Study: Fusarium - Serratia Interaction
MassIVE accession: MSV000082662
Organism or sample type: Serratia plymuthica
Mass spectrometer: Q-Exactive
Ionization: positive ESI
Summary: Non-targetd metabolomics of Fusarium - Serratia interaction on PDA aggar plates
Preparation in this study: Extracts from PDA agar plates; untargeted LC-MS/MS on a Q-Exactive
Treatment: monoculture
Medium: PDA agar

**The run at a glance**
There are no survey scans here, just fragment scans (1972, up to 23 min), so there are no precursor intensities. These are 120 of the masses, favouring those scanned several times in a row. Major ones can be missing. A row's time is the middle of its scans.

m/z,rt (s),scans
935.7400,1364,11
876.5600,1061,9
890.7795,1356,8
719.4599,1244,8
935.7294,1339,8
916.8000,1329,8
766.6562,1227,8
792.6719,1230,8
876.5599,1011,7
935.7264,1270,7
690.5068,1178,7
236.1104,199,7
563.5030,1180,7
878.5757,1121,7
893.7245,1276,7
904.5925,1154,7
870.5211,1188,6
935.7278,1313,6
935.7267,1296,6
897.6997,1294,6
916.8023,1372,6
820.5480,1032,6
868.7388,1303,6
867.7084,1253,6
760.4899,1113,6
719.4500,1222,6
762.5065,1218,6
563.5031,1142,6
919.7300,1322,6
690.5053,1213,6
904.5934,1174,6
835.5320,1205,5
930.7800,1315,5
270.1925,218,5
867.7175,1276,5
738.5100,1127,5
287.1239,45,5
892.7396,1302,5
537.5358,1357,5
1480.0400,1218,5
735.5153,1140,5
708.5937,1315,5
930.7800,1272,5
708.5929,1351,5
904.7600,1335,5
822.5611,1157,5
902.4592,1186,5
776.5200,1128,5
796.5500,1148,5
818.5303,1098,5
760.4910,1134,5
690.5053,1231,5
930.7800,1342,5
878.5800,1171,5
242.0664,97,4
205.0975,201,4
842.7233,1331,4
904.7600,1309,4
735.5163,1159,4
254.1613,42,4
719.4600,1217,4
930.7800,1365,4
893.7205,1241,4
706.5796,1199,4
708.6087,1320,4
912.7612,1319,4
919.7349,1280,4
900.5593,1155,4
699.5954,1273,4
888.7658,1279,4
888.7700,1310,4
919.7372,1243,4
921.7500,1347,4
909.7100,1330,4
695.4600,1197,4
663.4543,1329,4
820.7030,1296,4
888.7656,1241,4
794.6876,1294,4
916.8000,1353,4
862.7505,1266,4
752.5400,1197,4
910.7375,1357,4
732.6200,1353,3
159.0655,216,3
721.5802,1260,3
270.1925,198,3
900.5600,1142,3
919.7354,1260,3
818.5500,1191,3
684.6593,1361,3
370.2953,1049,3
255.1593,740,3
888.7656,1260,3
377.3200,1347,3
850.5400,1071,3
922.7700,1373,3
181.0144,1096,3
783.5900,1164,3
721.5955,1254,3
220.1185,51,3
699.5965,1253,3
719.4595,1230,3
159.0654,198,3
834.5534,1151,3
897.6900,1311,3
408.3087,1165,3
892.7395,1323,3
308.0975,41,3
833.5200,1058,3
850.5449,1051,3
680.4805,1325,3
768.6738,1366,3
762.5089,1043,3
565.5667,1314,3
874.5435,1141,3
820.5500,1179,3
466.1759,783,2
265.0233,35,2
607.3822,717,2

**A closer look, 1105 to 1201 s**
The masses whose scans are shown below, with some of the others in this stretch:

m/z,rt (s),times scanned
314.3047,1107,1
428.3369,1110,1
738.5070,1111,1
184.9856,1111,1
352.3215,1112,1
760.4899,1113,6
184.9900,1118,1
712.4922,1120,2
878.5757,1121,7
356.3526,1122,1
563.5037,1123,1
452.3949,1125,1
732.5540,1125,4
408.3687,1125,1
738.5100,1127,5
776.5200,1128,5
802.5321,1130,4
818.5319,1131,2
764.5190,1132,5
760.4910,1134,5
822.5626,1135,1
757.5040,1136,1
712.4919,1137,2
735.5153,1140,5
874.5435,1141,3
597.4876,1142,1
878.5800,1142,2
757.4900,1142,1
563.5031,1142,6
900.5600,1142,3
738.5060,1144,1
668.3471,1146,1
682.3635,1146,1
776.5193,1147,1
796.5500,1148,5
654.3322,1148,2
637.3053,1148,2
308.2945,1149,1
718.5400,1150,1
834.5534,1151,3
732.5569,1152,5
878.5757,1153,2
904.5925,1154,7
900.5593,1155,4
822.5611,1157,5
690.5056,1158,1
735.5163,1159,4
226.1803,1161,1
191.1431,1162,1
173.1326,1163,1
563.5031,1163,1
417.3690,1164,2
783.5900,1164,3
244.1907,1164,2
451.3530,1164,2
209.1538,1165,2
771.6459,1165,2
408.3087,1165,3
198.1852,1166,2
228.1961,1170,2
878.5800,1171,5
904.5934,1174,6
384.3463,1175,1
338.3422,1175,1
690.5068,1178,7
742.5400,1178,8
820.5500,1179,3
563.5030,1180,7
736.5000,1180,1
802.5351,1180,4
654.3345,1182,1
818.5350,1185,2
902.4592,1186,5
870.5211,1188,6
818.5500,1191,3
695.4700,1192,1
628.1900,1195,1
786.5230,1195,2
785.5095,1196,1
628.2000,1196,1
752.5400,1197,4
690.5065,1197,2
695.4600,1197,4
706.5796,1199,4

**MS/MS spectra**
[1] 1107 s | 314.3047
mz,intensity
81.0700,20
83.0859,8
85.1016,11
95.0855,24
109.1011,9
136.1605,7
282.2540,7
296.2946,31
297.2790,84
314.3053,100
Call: [M+H]+ of C19H39NO2. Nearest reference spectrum Heptadecanoyl Ethanolamide, CCCCCCCCCCCCCCCCC(=O)NCCO; the fit is partial, so an isomer is as likely. Branching and double-bond position are not determined by this spectrum.
Peak assignments:
314.3053: precursor
297.2790: C19H37O2+ loss of NH3
296.2946: C19H38NO+ loss of H2O
109.1011: C8H13+
95.0855: C7H11+
85.1016: C6H13+
83.0859: C6H11+
81.0700: C6H9+

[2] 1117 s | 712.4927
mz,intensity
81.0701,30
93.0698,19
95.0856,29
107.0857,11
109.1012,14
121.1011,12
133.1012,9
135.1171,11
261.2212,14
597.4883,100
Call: Composition C39H71NO8P+; not identified further. (p = 0.93).
Peak assignments:
261.2212: C18H29O+
135.1171: C10H15+
133.1012: C10H13+
121.1011: C9H13+
109.1012: C8H13+
107.0857: C8H11+
95.0856: C7H11+
93.0698: C7H9+
81.0701: C6H9+

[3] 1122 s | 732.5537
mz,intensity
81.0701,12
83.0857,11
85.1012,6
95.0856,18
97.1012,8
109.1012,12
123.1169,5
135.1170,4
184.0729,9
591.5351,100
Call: Composition C40H79NO8P+; not identified further. (p = 1.00). Likely class: Glycerophospholipids.
Peak assignments:
591.5351: C38H71O4+
184.0729: C5H15NO4P+
135.1170: C10H15+
123.1169: C9H15+
109.1012: C8H13+
97.1012: C7H13+
95.0856: C7H11+
85.1012: C6H13+
83.0857: C6H11+
81.0701: C6H9+

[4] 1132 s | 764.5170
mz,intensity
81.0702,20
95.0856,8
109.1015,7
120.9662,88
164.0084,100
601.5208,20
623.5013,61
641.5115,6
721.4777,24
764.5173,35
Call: Likely formula C41H76NO8P ([M+Na]+, ion C41H76NNaO8P+). (p = 0.94).
Peak assignments:
764.5173: precursor
721.4777: C39H71NaO8P+ loss of C2H5N
623.5013: C39H68NaO4+
601.5208: C39H69O4+
164.0084: C2H8NNaO4P+
109.1015: C8H13+
95.0856: C7H11+
81.0702: C6H9+

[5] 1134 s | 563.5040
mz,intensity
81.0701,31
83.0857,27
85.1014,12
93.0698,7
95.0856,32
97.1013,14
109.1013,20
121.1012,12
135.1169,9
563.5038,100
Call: Likely formula C36H68O5 ([M+H-H2O]+, ion C36H67O4+). (p = 0.92).
Peak assignments:
563.5038: precursor
135.1169: C10H15+
121.1012: C9H13+
109.1013: C8H13+
97.1013: C7H13+
95.0856: C7H11+
93.0698: C7H9+
85.1014: C6H13+
83.0857: C6H11+
81.0701: C6H9+

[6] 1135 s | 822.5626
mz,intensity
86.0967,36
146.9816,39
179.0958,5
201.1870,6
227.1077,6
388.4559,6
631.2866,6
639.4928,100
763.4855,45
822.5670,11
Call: Likely the lipid PC 36:3;O (C44H82NO9P, [M+Na]+). (p = 0.77).
Peak assignments:
822.5670: precursor
763.4855: C41H73NaO9P+ loss of C3H9N
639.4928: C41H68O3P+
227.1077: C15H15O2+
146.9816: C2H5NaO4P+
86.0967: C5H12N+

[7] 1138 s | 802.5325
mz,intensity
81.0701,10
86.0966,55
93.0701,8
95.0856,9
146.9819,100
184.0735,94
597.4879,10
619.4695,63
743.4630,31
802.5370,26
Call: Composition C44H78NNaO8P+; not identified further. (p = 0.97). Likely class: Glycerophospholipids.
Peak assignments:
802.5370: precursor
743.4630: C41H69NaO8P+ loss of C3H9N
146.9819: C2H5NaO4P+
95.0856: C7H11+
93.0701: C7H9+
86.0966: C5H12N+
81.0701: C6H9+

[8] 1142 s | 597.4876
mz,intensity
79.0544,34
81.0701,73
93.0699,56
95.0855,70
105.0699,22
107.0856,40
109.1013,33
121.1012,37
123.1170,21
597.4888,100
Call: Composition C39H65O4+; not identified further. (p = 1.00).
Peak assignments:
597.4888: precursor
123.1170: C9H15+
121.1012: C9H13+
109.1013: C8H13+
107.0856: C8H11+
105.0699: C8H9+
95.0855: C7H11+
93.0699: C7H9+
81.0701: C6H9+
79.0544: C6H7+

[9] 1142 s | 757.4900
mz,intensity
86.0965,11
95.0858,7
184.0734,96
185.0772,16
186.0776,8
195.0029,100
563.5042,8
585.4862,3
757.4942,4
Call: By mass alone: 95.0858 C7H11+, 86.0965 C5H12N+.

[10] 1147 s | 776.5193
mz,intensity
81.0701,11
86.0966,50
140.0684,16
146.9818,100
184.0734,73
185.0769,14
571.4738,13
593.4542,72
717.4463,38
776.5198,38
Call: Likely formula C42H76NO8P ([M+Na]+, ion C42H76NNaO8P+). (p = 0.96). Likely class: Glycerophospholipids.
Peak assignments:
776.5198: precursor
717.4463: C39H67NaO8P+ loss of C3H9N
571.4738: C37H63O4+
146.9818: C2H5NaO4P+
140.0684: C5H11NNaO2+
86.0966: C5H12N+
81.0701: C6H9+

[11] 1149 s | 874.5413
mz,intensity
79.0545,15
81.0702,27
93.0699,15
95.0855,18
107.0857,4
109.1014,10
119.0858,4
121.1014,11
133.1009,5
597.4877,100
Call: phosphatidylinositol; PI 36:5; C45H77O13P; [M+NH4]+.
Peak assignments:
133.1009: C10H13+
121.1014: C9H13+
119.0858: C9H11+
109.1014: C8H13+
95.0855: C7H11+
93.0699: C7H9+
81.0702: C6H9+
79.0545: C6H7+

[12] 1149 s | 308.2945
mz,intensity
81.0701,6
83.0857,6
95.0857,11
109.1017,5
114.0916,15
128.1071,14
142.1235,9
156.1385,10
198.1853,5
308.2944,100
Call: Likely formula C20H37NO ([M+H]+, ion C20H38NO+). (p = 0.84).
Peak assignments:
308.2944: precursor
198.1853: C12H24NO+
156.1385: C9H18NO+
142.1235: C8H16NO+
128.1071: C7H14NO+
114.0916: C6H12NO+
109.1017: C8H13+
95.0857: C7H11+
83.0857: C6H11+
81.0701: C6H9+

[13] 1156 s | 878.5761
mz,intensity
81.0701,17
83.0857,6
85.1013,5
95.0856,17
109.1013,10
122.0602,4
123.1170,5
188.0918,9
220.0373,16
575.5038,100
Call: [M+H]+ of C45H84NO13P; a weak lead is CCCCCC=CCC=CCCCCCCCC(=O)OC(COC(=O)CCCCCCCCCCCCCCC)COP(=O)(O)OCCNCC1(O)OCC(O)C(O)C1O or something close to it. This scan alone may not settle the call. (p = 0.59).
Peak assignments:
575.5038: C37H67O4+
220.0373: C7H11NO5P+
188.0918: C8H14NO4+
123.1170: C9H15+
122.0602: C7H8NO+
109.1013: C8H13+
95.0856: C7H11+
85.1013: C6H13+
83.0857: C6H11+
81.0701: C6H9+

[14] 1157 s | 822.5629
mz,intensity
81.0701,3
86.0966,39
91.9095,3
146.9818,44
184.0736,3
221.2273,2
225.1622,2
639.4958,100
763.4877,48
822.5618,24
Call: Likely the lipid PC 36:3;O (C44H82NO9P, [M+Na]+). (p = 0.78).
Peak assignments:
822.5618: precursor
763.4877: C41H73NaO9P+ loss of C3H9N
146.9818: C2H5NaO4P+
86.0966: C5H12N+

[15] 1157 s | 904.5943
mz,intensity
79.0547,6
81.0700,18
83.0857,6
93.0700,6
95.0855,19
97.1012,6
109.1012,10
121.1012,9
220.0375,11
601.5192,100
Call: Likely formula C47H86NO13P ([M+H]+, ion C47H87NO13P+). (p = 0.91). Likely class: Glycerophospholipids. This scan alone may not settle the call.
Peak assignments:
601.5192: C39H69O4+
220.0375: C7H11NO5P+
121.1012: C9H13+
109.1012: C8H13+
97.1012: C7H13+
95.0855: C7H11+
93.0700: C7H9+
83.0857: C6H11+
81.0700: C6H9+
79.0547: C6H7+
Structure candidates for C47H86NO13P [M+H]+, most likely first:
0.19 CCCCCC=CCC=CCCCCCCCC(=O)OC(COC(=O)CCCCCCCC=CCCCCCCCC)COP(=O)(O)OCCNCC1(O)OCC(O)C(O)C1O (in silico)
0.06 CCCCCC=CCC=CCC=CCCCCCCC(=O)OC(COC(=O)CCCCCCCCCCCCCCC)COP(=O)(O)OCCNCC1(O)OCC(O)C(O)C1O
0.75 not listed

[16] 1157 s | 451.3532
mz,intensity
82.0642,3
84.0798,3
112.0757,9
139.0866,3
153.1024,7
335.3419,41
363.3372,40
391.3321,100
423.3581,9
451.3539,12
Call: Composition C26H47N2O4+; not identified further. (p = 0.95).
Peak assignments:
451.3539: precursor
423.3581: C25H47N2O3+ loss of CO
391.3321: C24H43N2O2+ loss of C2H4O2
363.3372: C23H43N2O+ loss of C3H4O3
335.3419: C22H43N2+
153.1024: C8H13N2O+
112.0757: C6H10NO+

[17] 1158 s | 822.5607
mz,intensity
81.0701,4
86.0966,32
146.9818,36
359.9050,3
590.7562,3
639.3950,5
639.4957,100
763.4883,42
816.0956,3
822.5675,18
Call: Best ion formula, uncertain: C44H82NNaO9P+. (p = 0.78). Likely class: Glycerophospholipids.
Peak assignments:
822.5675: precursor
763.4883: C41H73NaO9P+ loss of C3H9N
146.9818: C2H5NaO4P+
86.0966: C5H12N+

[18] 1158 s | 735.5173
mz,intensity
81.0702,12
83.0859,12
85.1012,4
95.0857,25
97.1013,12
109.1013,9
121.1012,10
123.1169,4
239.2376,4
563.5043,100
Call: Best ion formula, uncertain: C39H76O10P+. (p = 0.69).
Peak assignments:
563.5043: C36H67O4+
123.1169: C9H15+
121.1012: C9H13+
109.1013: C8H13+
97.1013: C7H13+
95.0857: C7H11+
85.1012: C6H13+
83.0859: C6H11+
81.0702: C6H9+

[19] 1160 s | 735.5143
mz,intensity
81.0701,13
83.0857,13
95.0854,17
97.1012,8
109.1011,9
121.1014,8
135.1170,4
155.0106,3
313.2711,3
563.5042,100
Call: Best ion formula, uncertain: C39H76O10P+. (p = 0.69).
Peak assignments:
563.5042: C36H67O4+
121.1014: C9H13+
109.1011: C8H13+
97.1012: C7H13+
95.0854: C7H11+
83.0857: C6H11+
81.0701: C6H9+

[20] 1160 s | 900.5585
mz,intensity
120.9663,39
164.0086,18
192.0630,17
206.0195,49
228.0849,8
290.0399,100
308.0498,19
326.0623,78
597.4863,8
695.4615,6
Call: Elutes with scan 13, and the two masses fit one molecule, C45H84NO13P, as [M+H]+ there and [M+Na]+ here. The ion is then C45H84NNaO13P+.
Peak assignments:
290.0399: C8H14NNaO7P+
228.0849: C8H15NNaO5+
206.0195: C4H10NNaO5P+
192.0630: C8H11NNaO3+
164.0086: C2H8NNaO4P+
Structure candidates for C45H84NO13P [M+Na]+, most likely first:
0.23 CCCCCC=CCC=CCCCCCCCC(=O)OC(COC(=O)CCCCCCCCCCCCCCC)COP(=O)(O)OCCNCC1(O)OCC(O)C(O)C1O
0.04 CCCCCC=CCC=CCCCCCCCC(=O)OC(COC(=O)CCCCCCCCCCCCCCC)COP(=O)(O)OCCNC1OC(CO)C(O)C(O)C1O
0.73 not listed

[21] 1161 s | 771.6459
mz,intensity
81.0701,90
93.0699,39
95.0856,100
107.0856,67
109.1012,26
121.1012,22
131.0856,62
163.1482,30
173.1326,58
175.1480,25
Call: By mass alone: 173.1326 C13H17+, 163.1482 C12H19+, 131.0856 C10H11+, 121.1012 C9H13+, 109.1012 C8H13+, 107.0856 C8H11+, 95.0856 C7H11+, 93.0699 C7H9+, 81.0701 C6H9+.

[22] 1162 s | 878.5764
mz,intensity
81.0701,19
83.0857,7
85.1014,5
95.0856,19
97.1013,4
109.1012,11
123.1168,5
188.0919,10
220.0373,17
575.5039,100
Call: [M+H]+ of C45H84NO13P; a weak lead is CCCCCC=CCC=CCCCCCCCC(=O)OC(COC(=O)CCCCCCCCCCCCCCC)COP(=O)(O)OCCNCC1(O)OCC(O)C(O)C1O or something close to it. (p = 0.58). Likely class: Glycerophospholipids. This scan alone may not settle the call.
Peak assignments:
575.5039: C37H67O4+
220.0373: C7H11NO5P+
188.0919: C8H14NO4+
123.1168: C9H15+
109.1012: C8H13+
97.1013: C7H13+
95.0856: C7H11+
85.1014: C6H13+
83.0857: C6H11+
81.0701: C6H9+

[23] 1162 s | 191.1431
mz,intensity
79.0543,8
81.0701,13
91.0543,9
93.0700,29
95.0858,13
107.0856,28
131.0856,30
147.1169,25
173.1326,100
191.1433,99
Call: Composition C13H19O+; not identified further. (p = 1.00).
Peak assignments:
191.1433: precursor
173.1326: C13H17+ loss of H2O
147.1169: C11H15+ loss of C2H4O
131.0856: C10H11+ loss of C3H8O
107.0856: C8H11+ loss of C5H8O
95.0858: C7H11+ loss of C6H8O
93.0700: C7H9+ loss of C6H10O
91.0543: C7H7+
81.0701: C6H9+
79.0543: C6H7+

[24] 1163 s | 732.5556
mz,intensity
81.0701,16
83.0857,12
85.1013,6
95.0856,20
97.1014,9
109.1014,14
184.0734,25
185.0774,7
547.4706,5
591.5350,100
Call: Composition C40H79NO8P+; not identified further. (p = 1.00). Likely class: Glycerophospholipids.
Peak assignments:
591.5350: C38H71O4+
547.4706: C35H63O4+
184.0734: C5H15NO4P+
109.1014: C8H13+
97.1014: C7H13+
95.0856: C7H11+
85.1013: C6H13+
83.0857: C6H11+
81.0701: C6H9+

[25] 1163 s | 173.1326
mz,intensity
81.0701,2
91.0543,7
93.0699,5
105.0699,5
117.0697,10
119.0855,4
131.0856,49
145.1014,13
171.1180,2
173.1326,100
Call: Composition C13H17+; not identified further. (p = 0.99).
Peak assignments:
173.1326: precursor
145.1014: C11H13+ loss of C2H4
131.0856: C10H11+ loss of C3H6
119.0855: C9H11+ loss of C4H6
117.0697: C9H9+ loss of C4H8
105.0699: C8H9+ loss of C5H8
93.0699: C7H9+ loss of C6H8
91.0543: C7H7+ loss of C6H10
81.0701: C6H9+ loss of C7H8

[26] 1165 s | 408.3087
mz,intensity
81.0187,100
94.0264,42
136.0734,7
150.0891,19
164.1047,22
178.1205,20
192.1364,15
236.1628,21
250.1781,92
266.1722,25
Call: Ranked ion formulas (unconfirmed): C22H43NNaO4+ 0.10.

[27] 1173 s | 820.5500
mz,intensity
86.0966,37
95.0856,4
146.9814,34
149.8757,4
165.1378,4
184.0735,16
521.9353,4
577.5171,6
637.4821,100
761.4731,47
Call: Likely formula C44H80NO9P ([M+Na]+, ion C44H80NNaO9P+). (p = 0.73).
Peak assignments:
761.4731: C41H71NaO9P+ loss of C3H9N
146.9814: C2H5NaO4P+
95.0856: C7H11+
86.0966: C5H12N+

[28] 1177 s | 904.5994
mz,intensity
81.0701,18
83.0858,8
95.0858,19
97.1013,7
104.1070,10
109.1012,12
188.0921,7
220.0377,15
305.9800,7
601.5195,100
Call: By mass alone: 109.1012 C8H13+, 104.1070 C5H14NO+, 97.1013 C7H13+, 95.0858 C7H11+, 83.0858 C6H11+, 81.0701 C6H9+.

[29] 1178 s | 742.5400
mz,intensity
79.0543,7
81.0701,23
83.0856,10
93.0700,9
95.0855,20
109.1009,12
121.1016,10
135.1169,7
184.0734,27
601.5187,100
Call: Composition C41H77NO8P+; not identified further. (p = 1.00).
Peak assignments:
601.5187: C39H69O4+
184.0734: C5H15NO4P+
135.1169: C10H15+
121.1016: C9H13+
109.1009: C8H13+
95.0855: C7H11+
93.0700: C7H9+
83.0856: C6H11+
81.0701: C6H9+
79.0543: C6H7+

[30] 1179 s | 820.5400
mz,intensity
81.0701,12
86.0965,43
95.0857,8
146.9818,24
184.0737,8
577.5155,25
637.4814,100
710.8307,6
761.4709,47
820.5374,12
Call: By mass alone: 95.0857 C7H11+, 86.0965 C5H12N+, 81.0701 C6H9+.

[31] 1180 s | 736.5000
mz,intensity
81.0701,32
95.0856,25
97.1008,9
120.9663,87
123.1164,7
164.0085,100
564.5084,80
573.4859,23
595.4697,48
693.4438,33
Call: By mass alone: 123.1164 C9H15+, 97.1008 C7H13+, 95.0856 C7H11+, 81.0701 C6H9+.

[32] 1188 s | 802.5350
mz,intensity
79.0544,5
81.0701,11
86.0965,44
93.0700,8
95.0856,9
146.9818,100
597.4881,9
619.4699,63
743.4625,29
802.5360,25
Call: Composition C44H78NNaO8P+; not identified further. (p = 0.94). Likely class: Glycerophospholipids.
Peak assignments:
802.5360: precursor
743.4625: C41H69NaO8P+ loss of C3H9N
146.9818: C2H5NaO4P+
95.0856: C7H11+
93.0700: C7H9+
86.0965: C5H12N+
81.0701: C6H9+
79.0544: C6H7+

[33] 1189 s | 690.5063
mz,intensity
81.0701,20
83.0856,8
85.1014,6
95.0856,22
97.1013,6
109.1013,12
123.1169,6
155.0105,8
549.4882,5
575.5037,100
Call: Composition C37H73NO8P+; not identified further. (p = 1.00).
Peak assignments:
549.4882: C35H65O4+
155.0105: C3H8O5P+
123.1169: C9H15+
109.1013: C8H13+
97.1013: C7H13+
95.0856: C7H11+
85.1014: C6H13+
83.0856: C6H11+
81.0701: C6H9+

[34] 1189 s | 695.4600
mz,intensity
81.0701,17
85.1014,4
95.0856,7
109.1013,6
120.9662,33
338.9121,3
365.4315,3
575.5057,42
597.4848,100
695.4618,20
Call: Likely formula C37H69O8P ([M+Na]+, ion C37H69NaO8P+). (p = 0.93). Likely class: Glycerophospholipids.
Peak assignments:
695.4618: precursor
597.4848: C37H66NaO4+ loss of H3PO4
109.1013: C8H13+
95.0856: C7H11+
85.1014: C6H13+
81.0701: C6H9+

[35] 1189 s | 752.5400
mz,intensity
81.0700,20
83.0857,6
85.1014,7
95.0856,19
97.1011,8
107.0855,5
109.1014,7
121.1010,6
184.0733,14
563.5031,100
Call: phosphatidylglycerol (or its isomer BMP); PG 33:1; C39H75O10P; [M+NH4]+.
Peak assignments:
563.5031: C36H67O4+
121.1010: C9H13+
109.1014: C8H13+
107.0855: C8H11+
97.1011: C7H13+
95.0856: C7H11+
85.1014: C6H13+
83.0857: C6H11+
81.0700: C6H9+

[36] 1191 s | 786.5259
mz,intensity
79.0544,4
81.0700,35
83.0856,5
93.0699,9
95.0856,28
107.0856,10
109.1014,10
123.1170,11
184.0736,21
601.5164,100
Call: phosphatidylserine; PS 36:3; C42H76NO10P; [M+H]+. Only the total of carbons and double bonds is known.
Peak assignments:
123.1170: C9H15+
109.1014: C8H13+
107.0856: C8H11+
95.0856: C7H11+
93.0699: C7H9+
83.0856: C6H11+
81.0700: C6H9+
79.0544: C6H7+

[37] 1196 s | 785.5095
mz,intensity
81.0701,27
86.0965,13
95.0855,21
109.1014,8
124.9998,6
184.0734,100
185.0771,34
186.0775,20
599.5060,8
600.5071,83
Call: By mass alone: 109.1014 C8H13+, 95.0855 C7H11+, 86.0965 C5H12N+, 81.0701 C6H9+.

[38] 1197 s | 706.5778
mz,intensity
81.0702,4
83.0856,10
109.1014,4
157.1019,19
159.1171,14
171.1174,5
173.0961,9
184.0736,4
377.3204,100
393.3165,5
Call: Likely formula C46H72O4 ([M+NH4]+, ion C46H76NO4+). (p = 0.81).
Peak assignments:
393.3165: C28H41O+
377.3204: C28H41+
173.0961: C12H13O+
171.1174: C13H15+
159.1171: C12H15+
157.1019: C12H13+
83.0856: C6H11+
81.0702: C6H9+
Structure candidates for C46H72O4 [M+NH4]+, most likely first:
0.16 CCC=CCC=CCC=CCCCCCCCC(=O)OC1CCC2(C)C3CCC4(C)C(C(C)C=CC(C)C(C)C)CCC4C34C=CC2(C1)OO4 (in silico)
0.84 not listed

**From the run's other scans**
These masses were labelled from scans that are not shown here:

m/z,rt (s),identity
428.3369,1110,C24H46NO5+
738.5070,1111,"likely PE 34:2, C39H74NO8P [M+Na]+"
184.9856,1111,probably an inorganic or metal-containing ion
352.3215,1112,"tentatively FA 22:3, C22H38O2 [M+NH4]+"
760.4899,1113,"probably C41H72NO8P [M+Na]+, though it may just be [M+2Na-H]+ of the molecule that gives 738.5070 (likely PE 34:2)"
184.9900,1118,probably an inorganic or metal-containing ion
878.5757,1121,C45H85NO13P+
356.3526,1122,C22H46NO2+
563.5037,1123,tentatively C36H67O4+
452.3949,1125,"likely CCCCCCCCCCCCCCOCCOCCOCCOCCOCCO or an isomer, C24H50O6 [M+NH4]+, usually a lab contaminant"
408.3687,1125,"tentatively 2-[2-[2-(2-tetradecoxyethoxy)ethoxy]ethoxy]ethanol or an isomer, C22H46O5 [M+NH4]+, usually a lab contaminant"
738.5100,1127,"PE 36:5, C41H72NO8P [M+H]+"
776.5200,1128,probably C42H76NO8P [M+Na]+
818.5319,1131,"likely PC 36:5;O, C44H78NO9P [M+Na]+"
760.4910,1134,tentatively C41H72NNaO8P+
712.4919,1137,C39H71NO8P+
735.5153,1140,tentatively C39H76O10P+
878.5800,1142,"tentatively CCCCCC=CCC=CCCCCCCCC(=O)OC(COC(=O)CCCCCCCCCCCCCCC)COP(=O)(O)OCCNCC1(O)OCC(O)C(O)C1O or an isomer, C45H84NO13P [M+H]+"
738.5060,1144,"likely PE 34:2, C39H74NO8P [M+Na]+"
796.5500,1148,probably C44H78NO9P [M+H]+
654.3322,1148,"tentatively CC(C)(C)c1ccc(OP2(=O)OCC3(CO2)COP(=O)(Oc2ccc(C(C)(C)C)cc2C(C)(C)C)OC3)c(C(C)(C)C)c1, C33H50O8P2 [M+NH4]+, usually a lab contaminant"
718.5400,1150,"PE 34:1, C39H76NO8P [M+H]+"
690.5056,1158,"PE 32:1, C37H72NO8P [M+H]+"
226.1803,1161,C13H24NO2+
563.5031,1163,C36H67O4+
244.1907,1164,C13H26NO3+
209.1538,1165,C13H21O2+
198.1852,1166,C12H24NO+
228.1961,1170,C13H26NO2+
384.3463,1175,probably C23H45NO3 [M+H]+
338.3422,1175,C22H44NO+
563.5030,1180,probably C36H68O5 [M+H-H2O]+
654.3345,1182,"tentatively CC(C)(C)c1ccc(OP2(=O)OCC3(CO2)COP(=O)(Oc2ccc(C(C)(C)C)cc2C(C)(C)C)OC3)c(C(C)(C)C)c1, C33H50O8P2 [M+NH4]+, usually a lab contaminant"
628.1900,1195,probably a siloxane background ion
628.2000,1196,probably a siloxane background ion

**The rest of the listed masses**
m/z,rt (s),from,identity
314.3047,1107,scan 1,"tentatively Heptadecanoyl Ethanolamide or an isomer, C19H39NO2 [M+H]+"
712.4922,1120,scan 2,C39H71NO8P+
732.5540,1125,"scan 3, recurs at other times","C40H79NO8P+ (perhaps background, or a peak's tail)"
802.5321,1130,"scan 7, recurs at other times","C44H78NNaO8P+ (perhaps background, or a peak's tail)"
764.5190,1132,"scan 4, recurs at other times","probably C41H76NO8P [M+Na]+ (perhaps background, or a peak's tail)"
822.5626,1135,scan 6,"likely PC 36:3;O, C44H82NO9P [M+Na]+"
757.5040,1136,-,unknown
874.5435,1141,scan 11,"PI 36:5, C45H77O13P [M+NH4]+"
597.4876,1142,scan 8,C39H65O4+
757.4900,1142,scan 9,unknown
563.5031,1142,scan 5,probably C36H68O5 [M+H-H2O]+
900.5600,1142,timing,probably [M+Na]+ of the molecule that gives 878.5800 (C45H84NO13P)
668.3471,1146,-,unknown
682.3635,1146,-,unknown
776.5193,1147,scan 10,probably C42H76NO8P [M+Na]+
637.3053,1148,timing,"probably [M+H]+ of the molecule that gives 654.3322 (C33H50O8P2), usually a lab contaminant"
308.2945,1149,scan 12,probably C20H37NO [M+H]+
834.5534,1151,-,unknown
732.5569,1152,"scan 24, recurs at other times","C40H79NO8P+ (perhaps background, or a peak's tail)"
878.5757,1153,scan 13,"tentatively CCCCCC=CCC=CCCCCCCCC(=O)OC(COC(=O)CCCCCCCCCCCCCCC)COP(=O)(O)OCCNCC1(O)OCC(O)C(O)C1O or an isomer, C45H84NO13P [M+H]+"
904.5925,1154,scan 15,probably C47H86NO13P [M+H]+
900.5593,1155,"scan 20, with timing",probably [M+Na]+ of the molecule that gives 878.5757 (C45H84NO13P)
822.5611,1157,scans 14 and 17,"likely PC 36:3;O, C44H82NO9P [M+Na]+"
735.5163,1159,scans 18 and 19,tentatively C39H76O10P+
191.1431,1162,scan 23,C13H19O+
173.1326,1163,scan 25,C13H17+
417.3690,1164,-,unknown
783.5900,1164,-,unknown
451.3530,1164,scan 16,C26H47N2O4+
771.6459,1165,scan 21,unknown
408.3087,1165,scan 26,unknown
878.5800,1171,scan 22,"tentatively CCCCCC=CCC=CCCCCCCCC(=O)OC(COC(=O)CCCCCCCCCCCCCCC)COP(=O)(O)OCCNCC1(O)OCC(O)C(O)C1O or an isomer, C45H84NO13P [M+H]+"
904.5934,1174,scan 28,unknown
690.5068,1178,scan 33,C37H73NO8P+
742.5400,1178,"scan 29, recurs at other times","C41H77NO8P+ (perhaps background, or a peak's tail)"
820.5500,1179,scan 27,probably C44H80NO9P [M+Na]+
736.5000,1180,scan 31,unknown
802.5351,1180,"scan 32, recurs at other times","C44H78NNaO8P+ (perhaps background, or a peak's tail)"
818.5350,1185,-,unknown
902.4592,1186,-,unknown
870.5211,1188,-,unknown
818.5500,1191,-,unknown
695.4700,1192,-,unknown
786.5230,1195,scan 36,"PS 36:3, C42H76NO10P [M+H]+"
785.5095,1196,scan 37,unknown
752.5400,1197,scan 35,"PG 33:1 or its isomer BMP, C39H75O10P [M+NH4]+"
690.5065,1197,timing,probably [M+NH4]+ of the molecule that gives 695.4600 (C37H69O8P)
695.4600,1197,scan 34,probably C37H69O8P [M+Na]+
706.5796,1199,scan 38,probably C46H72O4 [M+NH4]+

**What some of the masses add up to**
- At 1142 s, 2 masses probably come from one molecule, tentatively CCCCCC=CCC=CCCCCCCCC(=O)OC(COC(=O)CCCCCCCCCCCCCCC)COP(=O)(O)OCCNCC1(O)OCC(O)C(O)C1O or an isomer (C45H84NO13P): 878.5800 [M+H]+ and 900.5600 [M+Na]+.
- At 1148 s, 2 masses probably come from one molecule, tentatively CC(C)(C)c1ccc(OP2(=O)OCC3(CO2)COP(=O)(Oc2ccc(C(C)(C)C)cc2C(C)(C)C)OC3)c(C(C)(C)C)c1 (C33H50O8P2), usually a lab contaminant: 654.3322 [M+NH4]+ and 637.3053 [M+H]+.
- At 1153 s, 2 masses probably come from one molecule, tentatively CCCCCC=CCC=CCCCCCCCC(=O)OC(COC(=O)CCCCCCCCCCCCCCC)COP(=O)(O)OCCNCC1(O)OCC(O)C(O)C1O or an isomer (C45H84NO13P): 878.5757 [M+H]+ and 900.5593 [M+Na]+.
- At 1197 s, 2 masses probably come from one molecule, C37H69O8P: 695.4600 [M+Na]+ and 690.5065 [M+NH4]+.